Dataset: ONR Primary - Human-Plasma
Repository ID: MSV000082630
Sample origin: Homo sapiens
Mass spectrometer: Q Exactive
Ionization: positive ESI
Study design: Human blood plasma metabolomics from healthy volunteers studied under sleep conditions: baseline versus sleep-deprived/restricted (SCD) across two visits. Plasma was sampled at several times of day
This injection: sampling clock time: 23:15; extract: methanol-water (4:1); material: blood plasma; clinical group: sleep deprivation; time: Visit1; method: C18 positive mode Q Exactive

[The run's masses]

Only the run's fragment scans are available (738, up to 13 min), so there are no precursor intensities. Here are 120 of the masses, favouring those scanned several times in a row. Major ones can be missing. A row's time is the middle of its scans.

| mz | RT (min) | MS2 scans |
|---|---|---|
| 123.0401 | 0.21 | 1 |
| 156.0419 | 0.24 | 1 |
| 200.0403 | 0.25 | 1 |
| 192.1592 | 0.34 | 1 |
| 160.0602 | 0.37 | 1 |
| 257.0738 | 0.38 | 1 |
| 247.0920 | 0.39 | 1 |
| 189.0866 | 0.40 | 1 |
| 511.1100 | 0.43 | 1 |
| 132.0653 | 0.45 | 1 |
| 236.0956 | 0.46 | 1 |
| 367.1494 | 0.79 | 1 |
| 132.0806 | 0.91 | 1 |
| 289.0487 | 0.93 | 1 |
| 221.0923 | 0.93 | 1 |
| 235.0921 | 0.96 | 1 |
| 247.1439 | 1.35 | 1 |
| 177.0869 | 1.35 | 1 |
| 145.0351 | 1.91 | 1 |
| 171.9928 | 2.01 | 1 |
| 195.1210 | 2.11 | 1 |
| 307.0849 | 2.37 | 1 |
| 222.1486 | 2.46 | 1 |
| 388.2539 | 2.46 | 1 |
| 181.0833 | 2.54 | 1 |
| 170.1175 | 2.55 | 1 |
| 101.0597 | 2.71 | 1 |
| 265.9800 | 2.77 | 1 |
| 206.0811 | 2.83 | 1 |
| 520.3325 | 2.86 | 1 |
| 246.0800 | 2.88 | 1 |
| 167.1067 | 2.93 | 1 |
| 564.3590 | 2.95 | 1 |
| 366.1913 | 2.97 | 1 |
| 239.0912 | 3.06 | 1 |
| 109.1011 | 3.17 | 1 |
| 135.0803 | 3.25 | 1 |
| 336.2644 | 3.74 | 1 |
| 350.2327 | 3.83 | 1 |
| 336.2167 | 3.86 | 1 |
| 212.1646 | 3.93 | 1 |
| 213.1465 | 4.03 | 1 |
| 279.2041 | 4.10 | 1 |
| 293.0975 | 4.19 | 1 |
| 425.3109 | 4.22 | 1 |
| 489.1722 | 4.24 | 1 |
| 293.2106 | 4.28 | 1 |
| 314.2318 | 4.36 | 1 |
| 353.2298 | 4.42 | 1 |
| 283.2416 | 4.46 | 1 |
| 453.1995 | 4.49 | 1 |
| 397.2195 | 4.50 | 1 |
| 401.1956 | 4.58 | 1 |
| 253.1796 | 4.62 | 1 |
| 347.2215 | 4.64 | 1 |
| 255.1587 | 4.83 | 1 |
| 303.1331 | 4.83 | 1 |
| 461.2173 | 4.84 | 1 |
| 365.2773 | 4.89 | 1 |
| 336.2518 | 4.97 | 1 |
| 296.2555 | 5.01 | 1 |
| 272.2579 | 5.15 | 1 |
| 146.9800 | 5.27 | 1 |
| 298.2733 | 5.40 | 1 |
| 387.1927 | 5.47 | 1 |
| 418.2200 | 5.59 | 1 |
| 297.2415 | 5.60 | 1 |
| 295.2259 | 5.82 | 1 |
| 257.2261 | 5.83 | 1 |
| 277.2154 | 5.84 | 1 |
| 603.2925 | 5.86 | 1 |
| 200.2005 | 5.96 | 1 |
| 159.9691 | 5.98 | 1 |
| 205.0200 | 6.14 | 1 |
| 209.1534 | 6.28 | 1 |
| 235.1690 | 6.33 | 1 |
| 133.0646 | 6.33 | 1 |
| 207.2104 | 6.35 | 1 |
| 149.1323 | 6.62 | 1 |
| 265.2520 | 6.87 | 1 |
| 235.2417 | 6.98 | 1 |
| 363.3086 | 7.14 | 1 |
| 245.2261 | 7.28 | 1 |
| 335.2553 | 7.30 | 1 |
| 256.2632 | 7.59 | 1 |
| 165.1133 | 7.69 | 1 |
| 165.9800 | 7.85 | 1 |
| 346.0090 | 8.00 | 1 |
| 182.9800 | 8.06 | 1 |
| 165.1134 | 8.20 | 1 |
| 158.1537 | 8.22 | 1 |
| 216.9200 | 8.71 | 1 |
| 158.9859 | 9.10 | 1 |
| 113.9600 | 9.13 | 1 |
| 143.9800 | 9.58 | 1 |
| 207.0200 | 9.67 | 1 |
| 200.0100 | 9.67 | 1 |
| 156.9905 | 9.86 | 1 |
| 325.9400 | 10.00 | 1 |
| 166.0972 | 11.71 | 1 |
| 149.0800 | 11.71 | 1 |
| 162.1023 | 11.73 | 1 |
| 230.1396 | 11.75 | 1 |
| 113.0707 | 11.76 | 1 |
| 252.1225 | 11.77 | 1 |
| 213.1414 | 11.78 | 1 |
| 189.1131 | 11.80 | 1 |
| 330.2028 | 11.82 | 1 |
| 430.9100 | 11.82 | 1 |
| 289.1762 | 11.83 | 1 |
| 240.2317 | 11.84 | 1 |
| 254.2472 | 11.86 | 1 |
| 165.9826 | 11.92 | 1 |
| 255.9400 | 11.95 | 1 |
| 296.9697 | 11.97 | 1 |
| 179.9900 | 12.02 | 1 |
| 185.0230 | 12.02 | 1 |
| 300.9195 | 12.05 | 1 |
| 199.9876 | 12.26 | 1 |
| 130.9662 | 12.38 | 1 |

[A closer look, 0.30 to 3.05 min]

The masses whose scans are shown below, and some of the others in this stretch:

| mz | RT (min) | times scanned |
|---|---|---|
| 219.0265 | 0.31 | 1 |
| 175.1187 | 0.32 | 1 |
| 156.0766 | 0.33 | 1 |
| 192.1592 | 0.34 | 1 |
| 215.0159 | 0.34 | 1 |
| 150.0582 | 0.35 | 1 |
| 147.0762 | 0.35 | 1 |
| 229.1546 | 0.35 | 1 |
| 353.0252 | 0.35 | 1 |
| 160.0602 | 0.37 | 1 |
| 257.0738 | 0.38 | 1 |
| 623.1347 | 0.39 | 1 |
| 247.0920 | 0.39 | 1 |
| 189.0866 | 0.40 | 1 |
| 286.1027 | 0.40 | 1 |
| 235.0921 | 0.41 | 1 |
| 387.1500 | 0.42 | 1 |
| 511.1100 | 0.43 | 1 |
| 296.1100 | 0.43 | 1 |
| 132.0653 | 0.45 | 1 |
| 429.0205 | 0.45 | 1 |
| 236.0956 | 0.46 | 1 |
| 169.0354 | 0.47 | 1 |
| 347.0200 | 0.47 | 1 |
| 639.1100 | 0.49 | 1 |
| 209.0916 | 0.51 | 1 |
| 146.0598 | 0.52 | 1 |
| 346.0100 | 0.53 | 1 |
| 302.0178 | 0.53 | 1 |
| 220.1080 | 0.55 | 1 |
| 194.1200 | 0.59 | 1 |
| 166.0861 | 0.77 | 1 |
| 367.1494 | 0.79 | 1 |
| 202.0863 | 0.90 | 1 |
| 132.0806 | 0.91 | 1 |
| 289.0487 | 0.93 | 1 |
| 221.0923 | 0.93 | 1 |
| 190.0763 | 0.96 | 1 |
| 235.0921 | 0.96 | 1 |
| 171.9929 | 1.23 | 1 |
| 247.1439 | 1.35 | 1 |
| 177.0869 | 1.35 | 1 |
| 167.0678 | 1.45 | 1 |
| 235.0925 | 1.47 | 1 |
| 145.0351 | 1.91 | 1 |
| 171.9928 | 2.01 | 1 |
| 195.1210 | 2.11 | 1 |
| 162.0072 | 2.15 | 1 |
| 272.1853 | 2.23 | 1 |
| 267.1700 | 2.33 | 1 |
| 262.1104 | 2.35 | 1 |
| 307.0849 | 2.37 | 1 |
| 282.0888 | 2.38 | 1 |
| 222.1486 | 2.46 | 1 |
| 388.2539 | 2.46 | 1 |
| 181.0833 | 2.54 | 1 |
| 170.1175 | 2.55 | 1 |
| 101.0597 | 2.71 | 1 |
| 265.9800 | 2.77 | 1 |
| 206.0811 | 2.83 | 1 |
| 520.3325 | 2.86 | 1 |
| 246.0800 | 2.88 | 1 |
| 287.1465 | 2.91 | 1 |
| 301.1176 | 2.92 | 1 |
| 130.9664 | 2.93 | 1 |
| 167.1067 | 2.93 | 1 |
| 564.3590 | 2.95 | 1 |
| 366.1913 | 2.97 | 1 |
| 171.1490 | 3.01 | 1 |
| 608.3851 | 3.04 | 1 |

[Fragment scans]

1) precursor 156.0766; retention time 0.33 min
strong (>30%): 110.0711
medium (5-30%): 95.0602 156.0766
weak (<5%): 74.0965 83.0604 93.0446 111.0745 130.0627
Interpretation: Ion formula C6H10N3O2+; adduct and structure open. Confidence 1.00. Class: Carboxylic acids and derivatives.
Peak assignments:
- m/z 95.0602 C5H7N2+ loss of CH3NO2
- m/z 110.0711 C5H8N3+ loss of CH2O2
- m/z 156.0766 C6H10N3O2+ (precursor)

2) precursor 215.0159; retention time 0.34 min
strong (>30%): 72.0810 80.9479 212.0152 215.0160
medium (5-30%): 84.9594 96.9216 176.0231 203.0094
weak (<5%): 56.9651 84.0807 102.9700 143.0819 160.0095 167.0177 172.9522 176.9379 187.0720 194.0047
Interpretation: Ion formula probably C6H8NaO7+. The call may need more than this one scan. Much of the strong signal is not assigned to this ion.

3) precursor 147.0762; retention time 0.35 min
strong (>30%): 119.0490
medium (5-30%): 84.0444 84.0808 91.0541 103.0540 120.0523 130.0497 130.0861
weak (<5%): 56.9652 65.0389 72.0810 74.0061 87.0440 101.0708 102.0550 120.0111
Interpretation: Ion formula C5H11N2O3+; adduct and structure open. Much of the strong signal is not assigned to this ion.

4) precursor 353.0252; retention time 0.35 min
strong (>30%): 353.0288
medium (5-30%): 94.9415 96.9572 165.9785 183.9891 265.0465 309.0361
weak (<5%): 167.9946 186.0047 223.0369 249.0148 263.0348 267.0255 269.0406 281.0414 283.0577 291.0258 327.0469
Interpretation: Likely calcium adduct ion: CaC10H14N2O8Na+. Confidence 0.81.

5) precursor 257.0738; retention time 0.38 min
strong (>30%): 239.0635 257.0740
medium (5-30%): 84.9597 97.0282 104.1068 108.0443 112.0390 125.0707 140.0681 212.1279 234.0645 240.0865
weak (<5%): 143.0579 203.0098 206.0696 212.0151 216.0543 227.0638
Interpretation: Ion formula probably C8H14N2NaO6+. Confidence 0.53.
Possible structures for C8H14N2O6 [M+Na]+ (probability):
- Ethylenediaminetriacetic acid, O=C(O)CNCCN(CC(=O)O)CC(=O)O 43%
- other 57%
Peak assignments:
- m/z 97.0282 C5H5O2+
- m/z 104.1068 C5H14NO+
- m/z 108.0443 C6H6NO+
- m/z 112.0390 C5H6NO2+
- m/z 125.0707 C6H9N2O+
- m/z 140.0681 C5H11NNaO2+
- m/z 227.0638 C7H12N2NaO5+ loss of CH2O
- m/z 239.0635 C8H12N2NaO5+ loss of H2O
- m/z 257.0740 C8H14N2NaO6+ (precursor)

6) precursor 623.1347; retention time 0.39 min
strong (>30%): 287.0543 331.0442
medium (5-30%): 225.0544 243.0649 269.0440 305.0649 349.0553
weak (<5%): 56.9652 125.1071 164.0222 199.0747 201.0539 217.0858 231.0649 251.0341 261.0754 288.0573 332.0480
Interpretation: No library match. Candidate ion formulas, none certain: C26H27N2O16+ 0.40.

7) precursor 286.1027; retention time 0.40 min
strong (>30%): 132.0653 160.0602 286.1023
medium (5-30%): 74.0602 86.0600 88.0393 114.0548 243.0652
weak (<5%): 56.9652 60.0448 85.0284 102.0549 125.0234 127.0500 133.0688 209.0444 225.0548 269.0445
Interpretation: Ion formula probably C11H16N3O6+. Confidence 0.77. Class: Carboxylic acids and derivatives.
Possible structures for C11H15N3O6 [M+H]+ (probability):
- Cc1ncc(C(=O)O)n1CCN(CC(=O)O)CC(=O)O (in silico) 7%
- Cc1cn(CCN(CC(=O)O)CC(=O)O)c(=O)[nH]c1=O (in silico) 3%
- other 90%
Peak assignments:
- m/z 74.0602 C3H8NO+
- m/z 86.0600 C4H8NO+
- m/z 88.0393 C3H6NO2+
- m/z 102.0549 C4H8NO2+
- m/z 114.0548 C5H8NO2+
- m/z 127.0500 C5H7N2O2+
- m/z 132.0653 C5H10NO3+
- m/z 160.0602 C6H10NO4+
- m/z 286.1023 C11H16N3O6+ (precursor)

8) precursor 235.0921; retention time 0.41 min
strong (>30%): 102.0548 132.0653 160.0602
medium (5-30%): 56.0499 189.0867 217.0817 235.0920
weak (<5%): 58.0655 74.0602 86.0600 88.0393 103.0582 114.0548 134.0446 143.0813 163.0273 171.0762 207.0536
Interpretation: Likely Ethylenediaminetriacetic acid, O=C(O)CNCCN(CC(=O)O)CC(=O)O (C8H14N2O6, [M+H]+). Confidence 0.71. Class: Carboxylic acids and derivatives.
Possible structures for C8H14N2O6 [M+H]+ (probability):
- Ethylenediaminetriacetic acid, O=C(O)CNCCN(CC(=O)O)CC(=O)O 71%
- other 29%
Peak assignments:
- m/z 56.0499 C3H6N+
- m/z 102.0548 C4H8NO2+
- m/z 132.0653 C5H10NO3+
- m/z 160.0602 C6H10NO4+ loss of C2H5NO2
- m/z 189.0867 C7H13N2O4+ loss of CH2O2
- m/z 217.0817 C8H13N2O5+ loss of H2O
- m/z 235.0920 C8H15N2O6+ (precursor)

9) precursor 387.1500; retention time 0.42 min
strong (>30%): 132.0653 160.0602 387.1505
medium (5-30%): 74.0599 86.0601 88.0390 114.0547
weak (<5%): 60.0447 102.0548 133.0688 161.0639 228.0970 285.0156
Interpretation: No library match. Candidate ion formulas, none certain: C15H23N4O8+ 0.25. By mass alone: 160.0602 C6H10NO4+, 132.0653 C5H10NO3+, 114.0547 C5H8NO2+, 88.0390 C3H6NO2+, 86.0601 C4H8NO+, 74.0599 C3H8NO+.

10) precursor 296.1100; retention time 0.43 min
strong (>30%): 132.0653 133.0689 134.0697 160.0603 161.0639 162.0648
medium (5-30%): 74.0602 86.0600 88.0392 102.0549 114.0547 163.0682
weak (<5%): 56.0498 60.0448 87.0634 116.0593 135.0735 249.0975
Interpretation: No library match. Candidate ion formulas, none certain: C12H19NNaO6+ 0.08. By mass alone: 160.0603 C6H10NO4+, 132.0653 C5H10NO3+, 114.0547 C5H8NO2+, 102.0549 C4H8NO2+, 88.0392 C3H6NO2+, 86.0600 C4H8NO+, 74.0602 C3H8NO+.

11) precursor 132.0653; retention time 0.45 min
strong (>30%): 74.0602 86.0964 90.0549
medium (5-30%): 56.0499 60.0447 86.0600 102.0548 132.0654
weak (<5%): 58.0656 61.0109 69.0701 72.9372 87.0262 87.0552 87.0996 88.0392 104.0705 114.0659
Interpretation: Ion formula probably C5H10NO3+. Possibly formed in the source. Confidence 0.60.
Peak assignments:
- m/z 56.0499 C3H6N+ loss of C2H4O3
- m/z 60.0447 C2H6NO+ loss of C3H4O2
- m/z 74.0602 C3H8NO+ loss of C2H2O2
- m/z 86.0600 C4H8NO+ loss of CH2O2
- m/z 90.0549 C3H8NO2+ loss of C2H2O
- m/z 102.0548 C4H8NO2+ loss of CH2O
- m/z 132.0654 C5H10NO3+ (precursor)

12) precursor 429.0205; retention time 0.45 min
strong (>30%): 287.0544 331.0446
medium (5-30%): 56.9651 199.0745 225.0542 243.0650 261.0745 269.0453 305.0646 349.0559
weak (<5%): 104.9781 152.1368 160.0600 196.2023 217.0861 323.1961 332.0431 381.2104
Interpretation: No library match. Candidate ion formulas, none certain: C16H14O12P+ 0.19. Neutral losses: H3PO4 to 331.0446.

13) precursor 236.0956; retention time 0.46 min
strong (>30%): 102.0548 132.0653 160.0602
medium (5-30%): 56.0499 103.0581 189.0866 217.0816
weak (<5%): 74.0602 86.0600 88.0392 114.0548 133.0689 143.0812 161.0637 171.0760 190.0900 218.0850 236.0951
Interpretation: Tentatively Ethylenediaminetriacetic acid, O=C(O)CNCCN(CC(=O)O)CC(=O)O (C8H14N2O6, [M+H]+). Confidence 0.66. Class: Carboxylic acids and derivatives. The selected precursor is its M+1 isotope peak.

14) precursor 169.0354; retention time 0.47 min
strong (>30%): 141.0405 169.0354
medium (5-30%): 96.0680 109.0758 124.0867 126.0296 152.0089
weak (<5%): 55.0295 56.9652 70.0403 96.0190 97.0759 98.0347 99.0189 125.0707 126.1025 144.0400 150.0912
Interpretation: Likely Uric acid, O=c1[nH]c(=O)c2[nH]c(O)nc2[nH]1 (C5H4N4O3, [M+H]+). Confidence 0.87. Class: Imidazopyrimidines.
Possible structures for C5H4N4O3 [M+H]+ (probability):
- Uric acid, O=c1[nH]c(=O)c2[nH]c(O)nc2[nH]1 87%
- 2,4-dihydro-1H-pyrazolo[4,3-d]pyrimidine-3,5,7-trione, O=c1[nH]c(=O)c2[nH][nH]c(=O)c2[nH]1 4%
- other 9%
Peak assignments:
- m/z 98.0347 C3H4N3O+ loss of C2HNO2
- m/z 126.0296 C4H4N3O2+ loss of HNCO
- m/z 141.0405 C4H5N4O2+ loss of CO
- m/z 169.0354 C5H5N4O3+ (precursor)

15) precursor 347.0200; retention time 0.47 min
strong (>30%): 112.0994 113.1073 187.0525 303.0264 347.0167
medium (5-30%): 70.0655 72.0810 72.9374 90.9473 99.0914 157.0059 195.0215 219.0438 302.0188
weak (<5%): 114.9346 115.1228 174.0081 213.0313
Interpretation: Likely iron adduct ion: FeC13H13N3O5+. Confidence 0.75.

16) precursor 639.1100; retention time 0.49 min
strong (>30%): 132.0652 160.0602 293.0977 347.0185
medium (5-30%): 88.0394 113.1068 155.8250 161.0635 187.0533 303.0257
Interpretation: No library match. Formula: undetermined. By mass alone: 160.0602 C6H10NO4+, 132.0652 C5H10NO3+, 113.1068 C6H13N2+, 88.0394 C3H6NO2+.

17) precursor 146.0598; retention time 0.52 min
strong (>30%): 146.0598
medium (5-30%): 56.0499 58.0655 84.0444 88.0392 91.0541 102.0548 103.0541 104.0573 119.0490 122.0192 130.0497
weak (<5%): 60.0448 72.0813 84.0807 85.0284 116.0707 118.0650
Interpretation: Ion formula probably C9H8NO+. Possibly formed in the source.

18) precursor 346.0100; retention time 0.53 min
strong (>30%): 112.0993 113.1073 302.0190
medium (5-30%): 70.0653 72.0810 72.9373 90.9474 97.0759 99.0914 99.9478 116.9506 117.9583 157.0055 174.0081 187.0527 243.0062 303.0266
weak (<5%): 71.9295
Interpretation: Likely iron adduct ion: FeC10H14N2O8+. Confidence 0.61.

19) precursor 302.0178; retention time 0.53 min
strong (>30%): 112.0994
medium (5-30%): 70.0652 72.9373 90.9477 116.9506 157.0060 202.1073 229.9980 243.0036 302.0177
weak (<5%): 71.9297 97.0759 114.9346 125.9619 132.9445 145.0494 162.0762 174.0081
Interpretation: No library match. Candidate ion formulas, none certain: C11H13ClN3OS2+ 0.12. By mass alone: 70.0652 C4H8N+. Commonly read as 70.0652 (proline immonium), though other structures fit.

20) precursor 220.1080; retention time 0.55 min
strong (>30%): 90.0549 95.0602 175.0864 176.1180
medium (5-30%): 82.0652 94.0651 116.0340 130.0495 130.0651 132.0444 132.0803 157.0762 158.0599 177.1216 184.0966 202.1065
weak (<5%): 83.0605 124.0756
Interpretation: Likely formula C11H13N3O2 ([M+H]+, ion C11H14N3O2+). Confidence 0.75.
Peak assignments:
- m/z 82.0652 C5H8N+
- m/z 90.0549 C3H8NO2+
- m/z 94.0651 C6H8N+
- m/z 95.0602 C5H7N2+
- m/z 130.0651 C9H8N+ loss of C2H6N2O2
- m/z 132.0444 C8H6NO+ loss of C3H8N2O
- m/z 132.0803 C9H10N+ loss of C2H4N2O2
- m/z 157.0762 C10H9N2+ loss of CH5NO2
- m/z 158.0599 C10H8NO+ loss of CH6N2O
- m/z 175.0864 C10H11N2O+ loss of CH3NO
- m/z 176.1180 C10H14N3+ loss of CO2

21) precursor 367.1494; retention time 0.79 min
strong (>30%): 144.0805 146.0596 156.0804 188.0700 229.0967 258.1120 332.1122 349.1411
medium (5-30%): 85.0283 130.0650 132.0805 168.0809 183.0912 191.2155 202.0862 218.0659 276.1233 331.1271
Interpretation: Formula C17H22N2O7, ion [M+H]+. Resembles 1-beta-D-Glucopyranosyl-L-tryptophan (NC(Cc1cn(C2OC(CO)C(O)C(O)C2O)c2ccccc12)C(=O)O) but not peak for peak; possibly an isomer.
Peak assignments:
- m/z 85.0283 C4H5O2+
- m/z 130.0650 C9H8N+
- m/z 132.0805 C9H10N+
- m/z 144.0805 C10H10N+
- m/z 146.0596 C9H8NO+
- m/z 156.0804 C11H10N+
- m/z 168.0809 C12H10N+
- m/z 183.0912 C12H11N2+
- m/z 188.0700 C11H10NO2+
- m/z 202.0862 C12H12NO2+
- m/z 218.0659 C8H12NO6+
- m/z 229.0967 C13H13N2O2+
- m/z 258.1120 C15H16NO3+
- m/z 276.1233 C15H18NO4+ loss of C2H5NO3
- m/z 332.1122 C17H18NO6+ loss of H2O + NH3

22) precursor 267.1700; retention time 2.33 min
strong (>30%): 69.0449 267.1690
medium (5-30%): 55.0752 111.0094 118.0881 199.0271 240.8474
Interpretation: Likely formula C14H22N2O3 ([M+H]+, ion C14H23N2O3+). Confidence 0.91.
Peak assignments:
- m/z 69.0449 C3H5N2+
- m/z 267.1690 C14H23N2O3+ (precursor)

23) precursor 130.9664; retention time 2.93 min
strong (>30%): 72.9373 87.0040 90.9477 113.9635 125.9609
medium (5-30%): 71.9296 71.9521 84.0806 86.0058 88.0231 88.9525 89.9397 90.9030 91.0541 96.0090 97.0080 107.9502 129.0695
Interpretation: Likely inorganic or metal-containing ion. Confidence 0.80.

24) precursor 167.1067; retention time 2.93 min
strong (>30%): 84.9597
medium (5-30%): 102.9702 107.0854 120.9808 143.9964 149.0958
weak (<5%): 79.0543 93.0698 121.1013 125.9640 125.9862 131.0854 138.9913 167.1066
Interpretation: Ion formula probably C10H15O2+. Much of the strong signal is not assigned to this ion.

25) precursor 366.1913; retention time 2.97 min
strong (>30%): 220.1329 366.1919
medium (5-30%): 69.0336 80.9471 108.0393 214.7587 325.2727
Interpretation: Ion formula probably C19H28NO6+. This scan alone may not settle the call. Confidence 0.74.
Peak assignments:
- m/z 69.0336 C4H5O+
- m/z 220.1329 C13H18NO2+
- m/z 366.1919 C19H28NO6+ (precursor)

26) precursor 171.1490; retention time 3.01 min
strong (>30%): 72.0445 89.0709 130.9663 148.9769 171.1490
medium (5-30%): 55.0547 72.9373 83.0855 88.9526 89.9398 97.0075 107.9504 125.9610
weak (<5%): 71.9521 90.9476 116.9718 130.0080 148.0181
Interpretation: Ion formula probably C9H19N2O+. Much of the strong signal is not assigned to this ion.

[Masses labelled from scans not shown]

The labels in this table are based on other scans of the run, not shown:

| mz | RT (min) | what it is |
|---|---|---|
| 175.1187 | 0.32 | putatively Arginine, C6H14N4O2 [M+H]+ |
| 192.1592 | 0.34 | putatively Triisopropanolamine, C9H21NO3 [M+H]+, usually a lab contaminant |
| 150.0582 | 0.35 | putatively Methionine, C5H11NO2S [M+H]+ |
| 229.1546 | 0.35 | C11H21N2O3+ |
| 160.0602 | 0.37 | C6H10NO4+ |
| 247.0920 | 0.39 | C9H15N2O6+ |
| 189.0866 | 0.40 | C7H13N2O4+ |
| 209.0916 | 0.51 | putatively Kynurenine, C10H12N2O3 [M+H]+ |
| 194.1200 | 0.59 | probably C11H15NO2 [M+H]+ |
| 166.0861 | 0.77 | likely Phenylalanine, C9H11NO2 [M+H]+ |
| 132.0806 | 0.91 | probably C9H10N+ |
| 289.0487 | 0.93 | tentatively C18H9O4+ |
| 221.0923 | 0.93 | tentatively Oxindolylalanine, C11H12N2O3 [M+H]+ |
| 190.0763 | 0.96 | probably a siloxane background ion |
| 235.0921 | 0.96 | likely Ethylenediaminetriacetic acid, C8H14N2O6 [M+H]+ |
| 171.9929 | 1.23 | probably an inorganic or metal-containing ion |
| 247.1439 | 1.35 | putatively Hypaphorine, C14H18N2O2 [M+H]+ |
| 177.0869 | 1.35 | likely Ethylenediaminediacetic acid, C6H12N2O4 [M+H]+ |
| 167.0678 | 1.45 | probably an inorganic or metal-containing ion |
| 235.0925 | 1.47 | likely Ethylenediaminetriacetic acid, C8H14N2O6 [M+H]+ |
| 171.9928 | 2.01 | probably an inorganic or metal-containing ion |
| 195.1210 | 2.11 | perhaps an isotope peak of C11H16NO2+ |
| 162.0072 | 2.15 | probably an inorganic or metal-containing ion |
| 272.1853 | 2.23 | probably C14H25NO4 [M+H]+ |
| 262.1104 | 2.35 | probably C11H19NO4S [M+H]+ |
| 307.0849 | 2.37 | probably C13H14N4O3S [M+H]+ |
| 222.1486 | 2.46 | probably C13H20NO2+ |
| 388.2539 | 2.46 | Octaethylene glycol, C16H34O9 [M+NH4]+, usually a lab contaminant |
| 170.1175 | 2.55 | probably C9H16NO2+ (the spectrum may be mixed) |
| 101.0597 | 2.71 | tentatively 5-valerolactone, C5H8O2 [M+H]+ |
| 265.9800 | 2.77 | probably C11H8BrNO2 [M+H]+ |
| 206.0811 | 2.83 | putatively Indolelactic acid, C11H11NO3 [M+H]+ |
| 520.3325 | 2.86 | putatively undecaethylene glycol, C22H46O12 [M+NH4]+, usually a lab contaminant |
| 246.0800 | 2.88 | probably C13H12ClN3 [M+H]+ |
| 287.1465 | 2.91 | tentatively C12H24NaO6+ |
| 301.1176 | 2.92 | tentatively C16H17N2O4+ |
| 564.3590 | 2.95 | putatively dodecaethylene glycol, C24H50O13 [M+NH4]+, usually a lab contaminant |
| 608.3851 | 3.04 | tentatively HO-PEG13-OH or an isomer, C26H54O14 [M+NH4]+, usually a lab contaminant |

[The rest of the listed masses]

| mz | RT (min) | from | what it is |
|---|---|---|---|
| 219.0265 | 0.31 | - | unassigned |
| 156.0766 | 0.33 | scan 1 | C6H10N3O2+ |
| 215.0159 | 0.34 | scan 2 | tentatively C6H8NaO7+ (the spectrum may be mixed) |
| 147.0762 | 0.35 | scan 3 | probably C5H11N2O3+ (the spectrum may be mixed) |
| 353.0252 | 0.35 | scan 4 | probably a calcium adduct ion |
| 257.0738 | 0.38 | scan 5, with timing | probably [M+Na]+ of the molecule that gives 235.0921 (likely Ethylenediaminetriacetic acid) |
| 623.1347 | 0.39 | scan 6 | unassigned |
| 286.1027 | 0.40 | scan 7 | tentatively C11H16N3O6+ |
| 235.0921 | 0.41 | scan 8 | likely Ethylenediaminetriacetic acid, C8H14N2O6 [M+H]+ |
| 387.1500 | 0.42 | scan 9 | unassigned |
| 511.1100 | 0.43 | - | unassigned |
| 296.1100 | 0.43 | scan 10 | unassigned |
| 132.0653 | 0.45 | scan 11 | tentatively C5H10NO3+ |
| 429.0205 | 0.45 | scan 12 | unassigned |
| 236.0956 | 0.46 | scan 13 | perhaps an isotope peak of C8H15N2O6+ |
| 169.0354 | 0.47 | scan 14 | likely Uric acid, C5H4N4O3 [M+H]+ |
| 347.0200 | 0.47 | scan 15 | probably an iron adduct ion |
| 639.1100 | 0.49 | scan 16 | unassigned |
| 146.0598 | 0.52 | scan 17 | tentatively C9H8NO+ |
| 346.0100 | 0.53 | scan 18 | probably an iron adduct ion |
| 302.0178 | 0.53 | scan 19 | unassigned |
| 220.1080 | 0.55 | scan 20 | probably C11H13N3O2 [M+H]+ |
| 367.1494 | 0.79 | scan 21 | tentatively 1-beta-D-Glucopyranosyl-L-tryptophan or an isomer, C17H22N2O7 [M+H]+ |
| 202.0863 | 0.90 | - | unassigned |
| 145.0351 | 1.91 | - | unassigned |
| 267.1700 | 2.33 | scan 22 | probably C14H22N2O3 [M+H]+ |
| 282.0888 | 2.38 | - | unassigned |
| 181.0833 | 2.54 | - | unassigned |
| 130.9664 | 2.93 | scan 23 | probably an inorganic or metal-containing ion |
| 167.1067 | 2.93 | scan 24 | tentatively C10H15O2+ (the spectrum may be mixed) |
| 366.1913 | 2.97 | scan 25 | tentatively C19H28NO6+ |
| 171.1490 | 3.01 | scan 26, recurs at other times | tentatively C9H19N2O+ (the spectrum may be mixed) (perhaps background, or a peak's tail) |

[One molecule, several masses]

- At 0.41 min, 2 masses probably come from one molecule, likely Ethylenediaminetriacetic acid (C8H14N2O6): 235.0921 [M+H]+ and 257.0738 [M+Na]+.